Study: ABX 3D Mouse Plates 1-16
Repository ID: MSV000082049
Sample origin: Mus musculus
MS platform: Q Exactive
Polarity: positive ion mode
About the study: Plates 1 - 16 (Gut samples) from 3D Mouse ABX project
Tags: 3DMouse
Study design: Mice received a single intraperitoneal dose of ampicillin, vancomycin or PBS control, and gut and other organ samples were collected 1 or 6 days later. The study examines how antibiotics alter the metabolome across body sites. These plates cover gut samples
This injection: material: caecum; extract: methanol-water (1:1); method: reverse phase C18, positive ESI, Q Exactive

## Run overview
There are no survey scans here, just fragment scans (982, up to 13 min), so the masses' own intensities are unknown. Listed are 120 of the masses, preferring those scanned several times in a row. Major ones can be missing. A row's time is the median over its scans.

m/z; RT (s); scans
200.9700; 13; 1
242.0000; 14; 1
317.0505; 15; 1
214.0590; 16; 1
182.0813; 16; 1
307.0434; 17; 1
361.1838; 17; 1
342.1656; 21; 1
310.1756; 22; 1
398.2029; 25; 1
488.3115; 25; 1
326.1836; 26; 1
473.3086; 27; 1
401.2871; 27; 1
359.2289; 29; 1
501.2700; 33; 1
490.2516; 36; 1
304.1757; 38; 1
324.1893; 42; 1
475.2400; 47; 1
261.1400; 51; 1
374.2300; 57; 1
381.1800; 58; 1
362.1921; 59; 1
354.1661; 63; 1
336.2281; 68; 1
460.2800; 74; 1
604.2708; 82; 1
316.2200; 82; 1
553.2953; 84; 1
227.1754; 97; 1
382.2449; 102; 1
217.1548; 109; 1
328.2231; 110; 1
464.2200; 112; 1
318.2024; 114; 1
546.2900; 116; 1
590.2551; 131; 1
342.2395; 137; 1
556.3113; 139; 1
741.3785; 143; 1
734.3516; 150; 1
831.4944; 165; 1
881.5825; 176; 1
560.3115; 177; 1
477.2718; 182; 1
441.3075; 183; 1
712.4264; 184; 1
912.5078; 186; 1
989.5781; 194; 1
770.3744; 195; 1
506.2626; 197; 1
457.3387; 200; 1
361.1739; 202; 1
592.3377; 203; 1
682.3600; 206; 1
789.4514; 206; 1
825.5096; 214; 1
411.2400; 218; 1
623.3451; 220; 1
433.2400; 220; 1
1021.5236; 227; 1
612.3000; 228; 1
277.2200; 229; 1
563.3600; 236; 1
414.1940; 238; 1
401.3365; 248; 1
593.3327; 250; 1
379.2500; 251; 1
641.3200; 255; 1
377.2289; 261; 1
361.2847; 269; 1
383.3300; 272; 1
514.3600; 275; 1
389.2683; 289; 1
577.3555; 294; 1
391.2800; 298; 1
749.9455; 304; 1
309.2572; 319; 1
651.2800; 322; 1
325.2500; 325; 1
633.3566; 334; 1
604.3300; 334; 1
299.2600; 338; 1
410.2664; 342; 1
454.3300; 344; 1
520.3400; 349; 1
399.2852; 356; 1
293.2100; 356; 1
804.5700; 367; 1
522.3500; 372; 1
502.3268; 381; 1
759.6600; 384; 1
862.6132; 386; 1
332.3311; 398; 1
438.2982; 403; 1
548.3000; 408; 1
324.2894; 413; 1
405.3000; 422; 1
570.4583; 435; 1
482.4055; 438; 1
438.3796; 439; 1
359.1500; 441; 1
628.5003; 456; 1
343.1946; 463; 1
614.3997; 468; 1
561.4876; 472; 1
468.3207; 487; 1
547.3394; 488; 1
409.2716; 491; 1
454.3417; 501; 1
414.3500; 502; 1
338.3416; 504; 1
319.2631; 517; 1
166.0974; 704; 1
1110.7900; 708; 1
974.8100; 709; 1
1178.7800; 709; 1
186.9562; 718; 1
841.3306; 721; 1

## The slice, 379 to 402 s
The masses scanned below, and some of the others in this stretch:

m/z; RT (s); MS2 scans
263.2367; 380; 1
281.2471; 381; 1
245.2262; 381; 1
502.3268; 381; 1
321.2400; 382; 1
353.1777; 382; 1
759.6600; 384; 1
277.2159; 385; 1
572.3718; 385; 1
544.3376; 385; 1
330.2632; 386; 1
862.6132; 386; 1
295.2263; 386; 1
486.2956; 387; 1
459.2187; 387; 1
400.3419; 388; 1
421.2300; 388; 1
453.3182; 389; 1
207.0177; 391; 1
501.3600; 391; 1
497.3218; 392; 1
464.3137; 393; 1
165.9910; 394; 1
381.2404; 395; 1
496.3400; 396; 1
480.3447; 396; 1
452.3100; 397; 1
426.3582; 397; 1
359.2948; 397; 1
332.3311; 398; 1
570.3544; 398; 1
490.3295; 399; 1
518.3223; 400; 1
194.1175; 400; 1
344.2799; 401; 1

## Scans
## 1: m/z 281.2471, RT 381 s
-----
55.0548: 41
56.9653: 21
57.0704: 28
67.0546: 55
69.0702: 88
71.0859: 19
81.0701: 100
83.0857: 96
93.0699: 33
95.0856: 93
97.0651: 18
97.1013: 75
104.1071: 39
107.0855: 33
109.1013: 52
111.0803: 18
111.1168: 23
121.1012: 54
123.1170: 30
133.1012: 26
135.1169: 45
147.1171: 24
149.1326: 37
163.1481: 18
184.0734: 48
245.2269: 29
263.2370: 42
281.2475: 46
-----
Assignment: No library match. No formula scored well. Losses from the precursor: H2O to 263.2370, 2 H2O to 245.2269. Low-mass fragments fit 163.1481 C12H19+, 149.1326 C11H17+, 135.1169 C10H15+, 123.1170 C9H15+, 121.1012 C9H13+, 111.1168 C8H15+, 111.0803 C7H11O+, 109.1013 C8H13+, 107.0855 C8H11+, 97.1013 C7H13+, 97.0651 C6H9O+, 95.0856 C7H11+, 93.0699 C7H9+, 83.0857 C6H11+, 81.0701 C6H9+, 71.0859 C5H11+, 69.0702 C5H9+, 67.0546 C5H7+, 57.0704 C4H9+, 55.0548 C4H7+.

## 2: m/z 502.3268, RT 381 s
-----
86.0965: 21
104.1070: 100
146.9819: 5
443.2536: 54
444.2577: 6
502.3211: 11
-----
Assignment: C24H50NNaO6P+; most likely C24H50NO6P as [M+Na]+. No structure assigned.
Peaks:
  86.0965 = C5H12N+
  104.1070 = C5H14NO+
  146.9819 = C2H5NaO4P+
  443.2536 = C21H41NaO6P+

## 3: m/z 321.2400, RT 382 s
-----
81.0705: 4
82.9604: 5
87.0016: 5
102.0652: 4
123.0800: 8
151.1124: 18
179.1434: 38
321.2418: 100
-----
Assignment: Tentative composition C20H33O3+.
Peaks:
  81.0705 = C6H9+
  123.0800 = C8H11O+
  151.1124 = C10H15O+
  179.1434 = C12H19O+
  321.2418 = C20H33O3+ (precursor)

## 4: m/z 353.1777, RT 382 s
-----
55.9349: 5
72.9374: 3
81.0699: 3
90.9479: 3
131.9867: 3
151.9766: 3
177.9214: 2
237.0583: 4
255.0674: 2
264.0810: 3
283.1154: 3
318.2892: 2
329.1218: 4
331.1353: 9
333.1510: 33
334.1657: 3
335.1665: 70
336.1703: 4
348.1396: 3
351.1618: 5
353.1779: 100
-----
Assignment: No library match. Candidate ion formulas, none certain: C19H29O4S+ 0.34. Losses from the precursor: H2O to 335.1665.

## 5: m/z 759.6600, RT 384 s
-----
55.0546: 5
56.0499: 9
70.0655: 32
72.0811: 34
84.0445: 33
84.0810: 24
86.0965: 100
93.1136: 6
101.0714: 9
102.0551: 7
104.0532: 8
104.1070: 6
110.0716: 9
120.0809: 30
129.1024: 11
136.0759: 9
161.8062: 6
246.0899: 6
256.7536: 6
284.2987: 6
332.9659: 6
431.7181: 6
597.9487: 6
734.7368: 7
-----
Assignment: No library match. Candidate ion formulas, none certain: C47H87N2O5+ 0.29. Low-mass fragments fit 136.0759 C8H10NO+, 120.0809 C8H10N+, 110.0716 C5H8N3+, 104.1070 C5H14NO+, 102.0551 C4H8NO2+, 101.0714 C4H9N2O+, 86.0965 C5H12N+, 84.0810 C5H10N+, 84.0445 C4H6NO+, 72.0811 C4H10N+, 70.0655 C4H8N+, 56.0499 C3H6N+.

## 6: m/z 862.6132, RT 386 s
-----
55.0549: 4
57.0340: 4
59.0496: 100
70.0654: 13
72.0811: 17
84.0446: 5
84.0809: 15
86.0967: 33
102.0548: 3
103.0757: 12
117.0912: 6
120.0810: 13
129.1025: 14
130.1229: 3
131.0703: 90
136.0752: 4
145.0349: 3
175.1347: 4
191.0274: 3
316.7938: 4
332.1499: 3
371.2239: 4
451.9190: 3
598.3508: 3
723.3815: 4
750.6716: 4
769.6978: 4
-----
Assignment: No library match. No formula scored well. Low-mass fragments fit 131.0703 C6H11O3+, 120.0810 C8H10N+, 117.0912 C6H13O2+, 103.0757 C5H11O2+, 86.0967 C5H12N+, 84.0809 C5H10N+, 84.0446 C4H6NO+, 72.0811 C4H10N+, 70.0654 C4H8N+, 59.0496 C3H7O+.

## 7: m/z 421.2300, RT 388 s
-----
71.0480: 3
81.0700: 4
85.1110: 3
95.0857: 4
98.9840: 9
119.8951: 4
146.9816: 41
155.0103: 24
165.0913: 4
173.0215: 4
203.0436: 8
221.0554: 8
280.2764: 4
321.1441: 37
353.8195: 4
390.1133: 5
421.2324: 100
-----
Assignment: [M+Na]+ of C18H39O7P, probably Tri(butoxyethyl)phosphate, CCCCOCCOP(=O)(OCCOCCCC)OCCOCCCC. Likely class: Organic phosphoric acids and derivatives.
Ranked candidates for C18H39O7P [M+Na]+:
  0.82 Tri(butoxyethyl)phosphate, CCCCOCCOP(=O)(OCCOCCCC)OCCOCCCC
  0.03 tris[2-(2-methylpropoxy)ethyl] phosphate, CC(C)COCCOP(=O)(OCCOCC(C)C)OCCOCC(C)C
  0.15 other
Peaks:
  81.0700 = C6H9+
  95.0857 = C7H11+
  146.9816 = C2H5NaO4P+
  165.0913 = C10H13O2+
  203.0436 = C6H13NaO4P+
  221.0554 = C6H15NaO5P+
  321.1441 = C12H27NaO6P+
  421.2324 = C18H39NaO7P+ (precursor)

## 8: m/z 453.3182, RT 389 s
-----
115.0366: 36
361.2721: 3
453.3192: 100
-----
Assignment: Tentative composition C24H46NaO6+.
Ranked candidates for C24H46O6 [M+Na]+:
  0.15 Sorbitan stearate, CCCCCCCCCCCCCCCCCC(=O)OCC(O)C1OCC(O)C1O
  0.85 other
Peaks:
  115.0366 = C3H8NaO3+
  361.2721 = C21H38NaO3+
  453.3192 = C24H46NaO6+ (precursor)

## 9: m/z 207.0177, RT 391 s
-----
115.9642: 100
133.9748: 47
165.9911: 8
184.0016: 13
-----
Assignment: Reads as inorganic or metal-containing ion. This scan alone may not settle the call.

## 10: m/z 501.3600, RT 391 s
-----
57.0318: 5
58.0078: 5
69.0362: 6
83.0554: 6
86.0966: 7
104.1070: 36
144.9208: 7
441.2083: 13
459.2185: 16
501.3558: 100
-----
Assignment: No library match. No formula scored well. Low-mass fragments fit 104.1070 C5H14NO+, 86.0966 C5H12N+.

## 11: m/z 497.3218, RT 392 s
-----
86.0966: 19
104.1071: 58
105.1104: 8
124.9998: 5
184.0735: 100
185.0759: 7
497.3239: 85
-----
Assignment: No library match. No formula scored well. Low-mass fragments fit 104.1071 C5H14NO+, 86.0966 C5H12N+.

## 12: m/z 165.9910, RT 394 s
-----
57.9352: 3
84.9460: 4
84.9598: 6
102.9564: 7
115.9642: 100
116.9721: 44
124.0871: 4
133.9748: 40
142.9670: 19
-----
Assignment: Reads as inorganic or metal-containing ion.

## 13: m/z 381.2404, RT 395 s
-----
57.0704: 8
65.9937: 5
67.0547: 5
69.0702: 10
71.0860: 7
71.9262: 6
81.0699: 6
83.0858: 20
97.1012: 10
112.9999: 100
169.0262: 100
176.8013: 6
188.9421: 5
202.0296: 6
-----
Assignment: Tentative composition C18H38O6P+. This ion alone may not settle the call.
Peaks:
  57.0704 = C4H9+
  67.0547 = C5H7+
  69.0702 = C5H9+
  71.0860 = C5H11+
  81.0699 = C6H9+
  83.0858 = C6H11+
  97.1012 = C7H13+
  112.9999 = CH6O4P+
  169.0262 = C4H10O5P+

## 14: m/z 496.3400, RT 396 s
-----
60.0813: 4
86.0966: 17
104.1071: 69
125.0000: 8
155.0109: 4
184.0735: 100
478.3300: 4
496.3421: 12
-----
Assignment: Lipid: LPC 16:0 (C24H50NO7P, [M+H]+).
Peaks:
  60.0813 = C3H10N+
  86.0966 = C5H12N+
  104.1071 = C5H14NO+
  125.0000 = C2H6O4P+
  184.0735 = C5H15NO4P+
  496.3421 = C24H51NO7P+ (precursor)

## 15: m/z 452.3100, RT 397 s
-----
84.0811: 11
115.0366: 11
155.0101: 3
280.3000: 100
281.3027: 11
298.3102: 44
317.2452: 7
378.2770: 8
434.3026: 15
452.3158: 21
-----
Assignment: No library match. Candidate ion formulas, none certain: C24H42N3O5+ 0.32. Low-mass fragments fit 84.0811 C5H10N+.

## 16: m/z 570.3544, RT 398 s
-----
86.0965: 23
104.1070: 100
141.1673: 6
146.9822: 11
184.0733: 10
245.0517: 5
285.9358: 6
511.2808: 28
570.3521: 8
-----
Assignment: C28H54NNaO7P+; most likely C28H54NO7P as [M+Na]+. No structure assigned. Likely class: Glycerophospholipids.
Peaks:
  86.0965 = C5H12N+
  104.1070 = C5H14NO+
  146.9822 = C2H5NaO4P+
  511.2808 = C25H45NaO7P+
  570.3521 = C28H54NNaO7P+ (precursor)

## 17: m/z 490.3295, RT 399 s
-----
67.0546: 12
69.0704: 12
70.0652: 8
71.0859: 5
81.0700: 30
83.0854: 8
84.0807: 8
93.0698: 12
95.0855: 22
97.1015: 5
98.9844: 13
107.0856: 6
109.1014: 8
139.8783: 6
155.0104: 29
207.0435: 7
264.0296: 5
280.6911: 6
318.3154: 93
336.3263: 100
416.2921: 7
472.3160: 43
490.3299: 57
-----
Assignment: C25H49NO6P+; most likely C25H48NO6P as [M+H]+. No structure assigned. Likely class: Glycerophospholipids.
Ranked candidates for C25H48NO6P [M+H]+:
  0.06 CCCCCC=CCC=CCC=CCCCCCCCNCCOP(=O)(O)OCC(O)CO (in silico)
  0.94 other
Peaks:
  67.0546 = C5H7+
  69.0704 = C5H9+
  70.0652 = C4H8N+
  71.0859 = C5H11+
  81.0700 = C6H9+
  83.0854 = C6H11+
  84.0807 = C5H10N+
  93.0698 = C7H9+
  95.0855 = C7H11+
  97.1015 = C7H13+
  98.9844 = H4O4P+
  107.0856 = C8H11+
  109.1014 = C8H13+
  155.0104 = C3H8O5P+
  318.3154 = C22H40N+
  336.3263 = C22H42NO+
  416.2921 = C22H43NO4P+
  490.3299 = C25H49NO6P+ (precursor)

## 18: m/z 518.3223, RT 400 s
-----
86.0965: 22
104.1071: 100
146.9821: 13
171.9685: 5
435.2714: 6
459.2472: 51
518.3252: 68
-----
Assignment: Comes out with scan 14, and together they fit one molecule, C24H50NO7P, as [M+H]+ there and [M+Na]+ here. Likely the lipid LPC 16:0 (C24H50NO7P, [M+Na]+).
Peaks:
  86.0965 = C5H12N+
  104.1071 = C5H14NO+
  146.9821 = C2H5NaO4P+
  459.2472 = C21H41NaO7P+
  518.3252 = C24H50NNaO7P+ (precursor)

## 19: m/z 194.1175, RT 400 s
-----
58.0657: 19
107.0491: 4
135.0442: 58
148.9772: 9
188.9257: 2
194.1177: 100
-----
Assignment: Tentatively (4-carboxyphenyl)methyl-trimethylazanium, C[N+](C)(C)Cc1ccc(C(=O)O)cc1 (C11H16NO2, [M]+).
Ranked candidates for C11H16NO2 [M]+:
  0.56 (4-carboxyphenyl)methyl-trimethylazanium, C[N+](C)(C)Cc1ccc(C(=O)O)cc1
  0.06 (3-carboxyphenyl)methyl-trimethylazanium, C[N+](C)(C)Cc1cccc(C(=O)O)c1
  0.38 other
Peaks:
  58.0657 = C3H8N+
  107.0491 = C7H7O+
  135.0442 = C8H7O2+
  194.1177 = C11H16NO2+ (precursor)

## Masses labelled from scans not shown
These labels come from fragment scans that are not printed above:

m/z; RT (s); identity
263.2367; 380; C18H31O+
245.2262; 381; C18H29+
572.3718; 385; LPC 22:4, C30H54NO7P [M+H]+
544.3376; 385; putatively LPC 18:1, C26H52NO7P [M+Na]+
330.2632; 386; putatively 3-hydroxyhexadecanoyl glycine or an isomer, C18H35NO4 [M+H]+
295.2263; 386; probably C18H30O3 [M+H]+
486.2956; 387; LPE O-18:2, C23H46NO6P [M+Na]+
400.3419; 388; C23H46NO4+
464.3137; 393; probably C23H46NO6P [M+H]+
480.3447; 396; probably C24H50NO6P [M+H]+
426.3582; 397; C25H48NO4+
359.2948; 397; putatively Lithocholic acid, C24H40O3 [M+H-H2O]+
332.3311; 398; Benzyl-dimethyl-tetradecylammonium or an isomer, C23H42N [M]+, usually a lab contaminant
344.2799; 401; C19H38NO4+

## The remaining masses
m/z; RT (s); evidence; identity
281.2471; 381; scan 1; unknown
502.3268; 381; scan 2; probably C24H50NO6P [M+Na]+
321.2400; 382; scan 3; tentatively C20H33O3+
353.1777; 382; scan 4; unknown
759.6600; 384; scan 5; unknown
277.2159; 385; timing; probably [M+H-H2O]+ of the molecule that gives 295.2263 (C18H30O3)
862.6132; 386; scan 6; unknown
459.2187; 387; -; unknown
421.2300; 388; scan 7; likely Tri(butoxyethyl)phosphate, C18H39O7P [M+Na]+, usually a lab contaminant
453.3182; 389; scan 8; tentatively C24H46NaO6+
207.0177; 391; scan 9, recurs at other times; probably an inorganic or metal-containing ion (perhaps background, or a peak's tail)
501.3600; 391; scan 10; unknown
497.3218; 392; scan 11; unknown
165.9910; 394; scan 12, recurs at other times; probably an inorganic or metal-containing ion (perhaps background, or a peak's tail)
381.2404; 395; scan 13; tentatively C18H38O6P+
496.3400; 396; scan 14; LPC 16:0, C24H50NO7P [M+H]+
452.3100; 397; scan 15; unknown
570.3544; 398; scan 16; probably C28H54NO7P [M+Na]+
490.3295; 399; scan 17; probably C25H48NO6P [M+H]+
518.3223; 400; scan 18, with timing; probably [M+Na]+ of the molecule that gives 496.3400 (LPC 16:0)
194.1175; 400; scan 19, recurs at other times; tentatively (4-carboxyphenyl)methyl-trimethylazanium, C11H16NO2 [M]+, usually a lab contaminant (perhaps background, or a peak's tail)

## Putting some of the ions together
- At 386 s, 2 masses probably come from one molecule, C18H30O3: 295.2263 [M+H]+ and 277.2159 [M+H-H2O]+.
- At 396 s, 2 masses probably come from one molecule, LPC 16:0 (C24H50NO7P): 496.3400 [M+H]+ and 518.3223 [M+Na]+.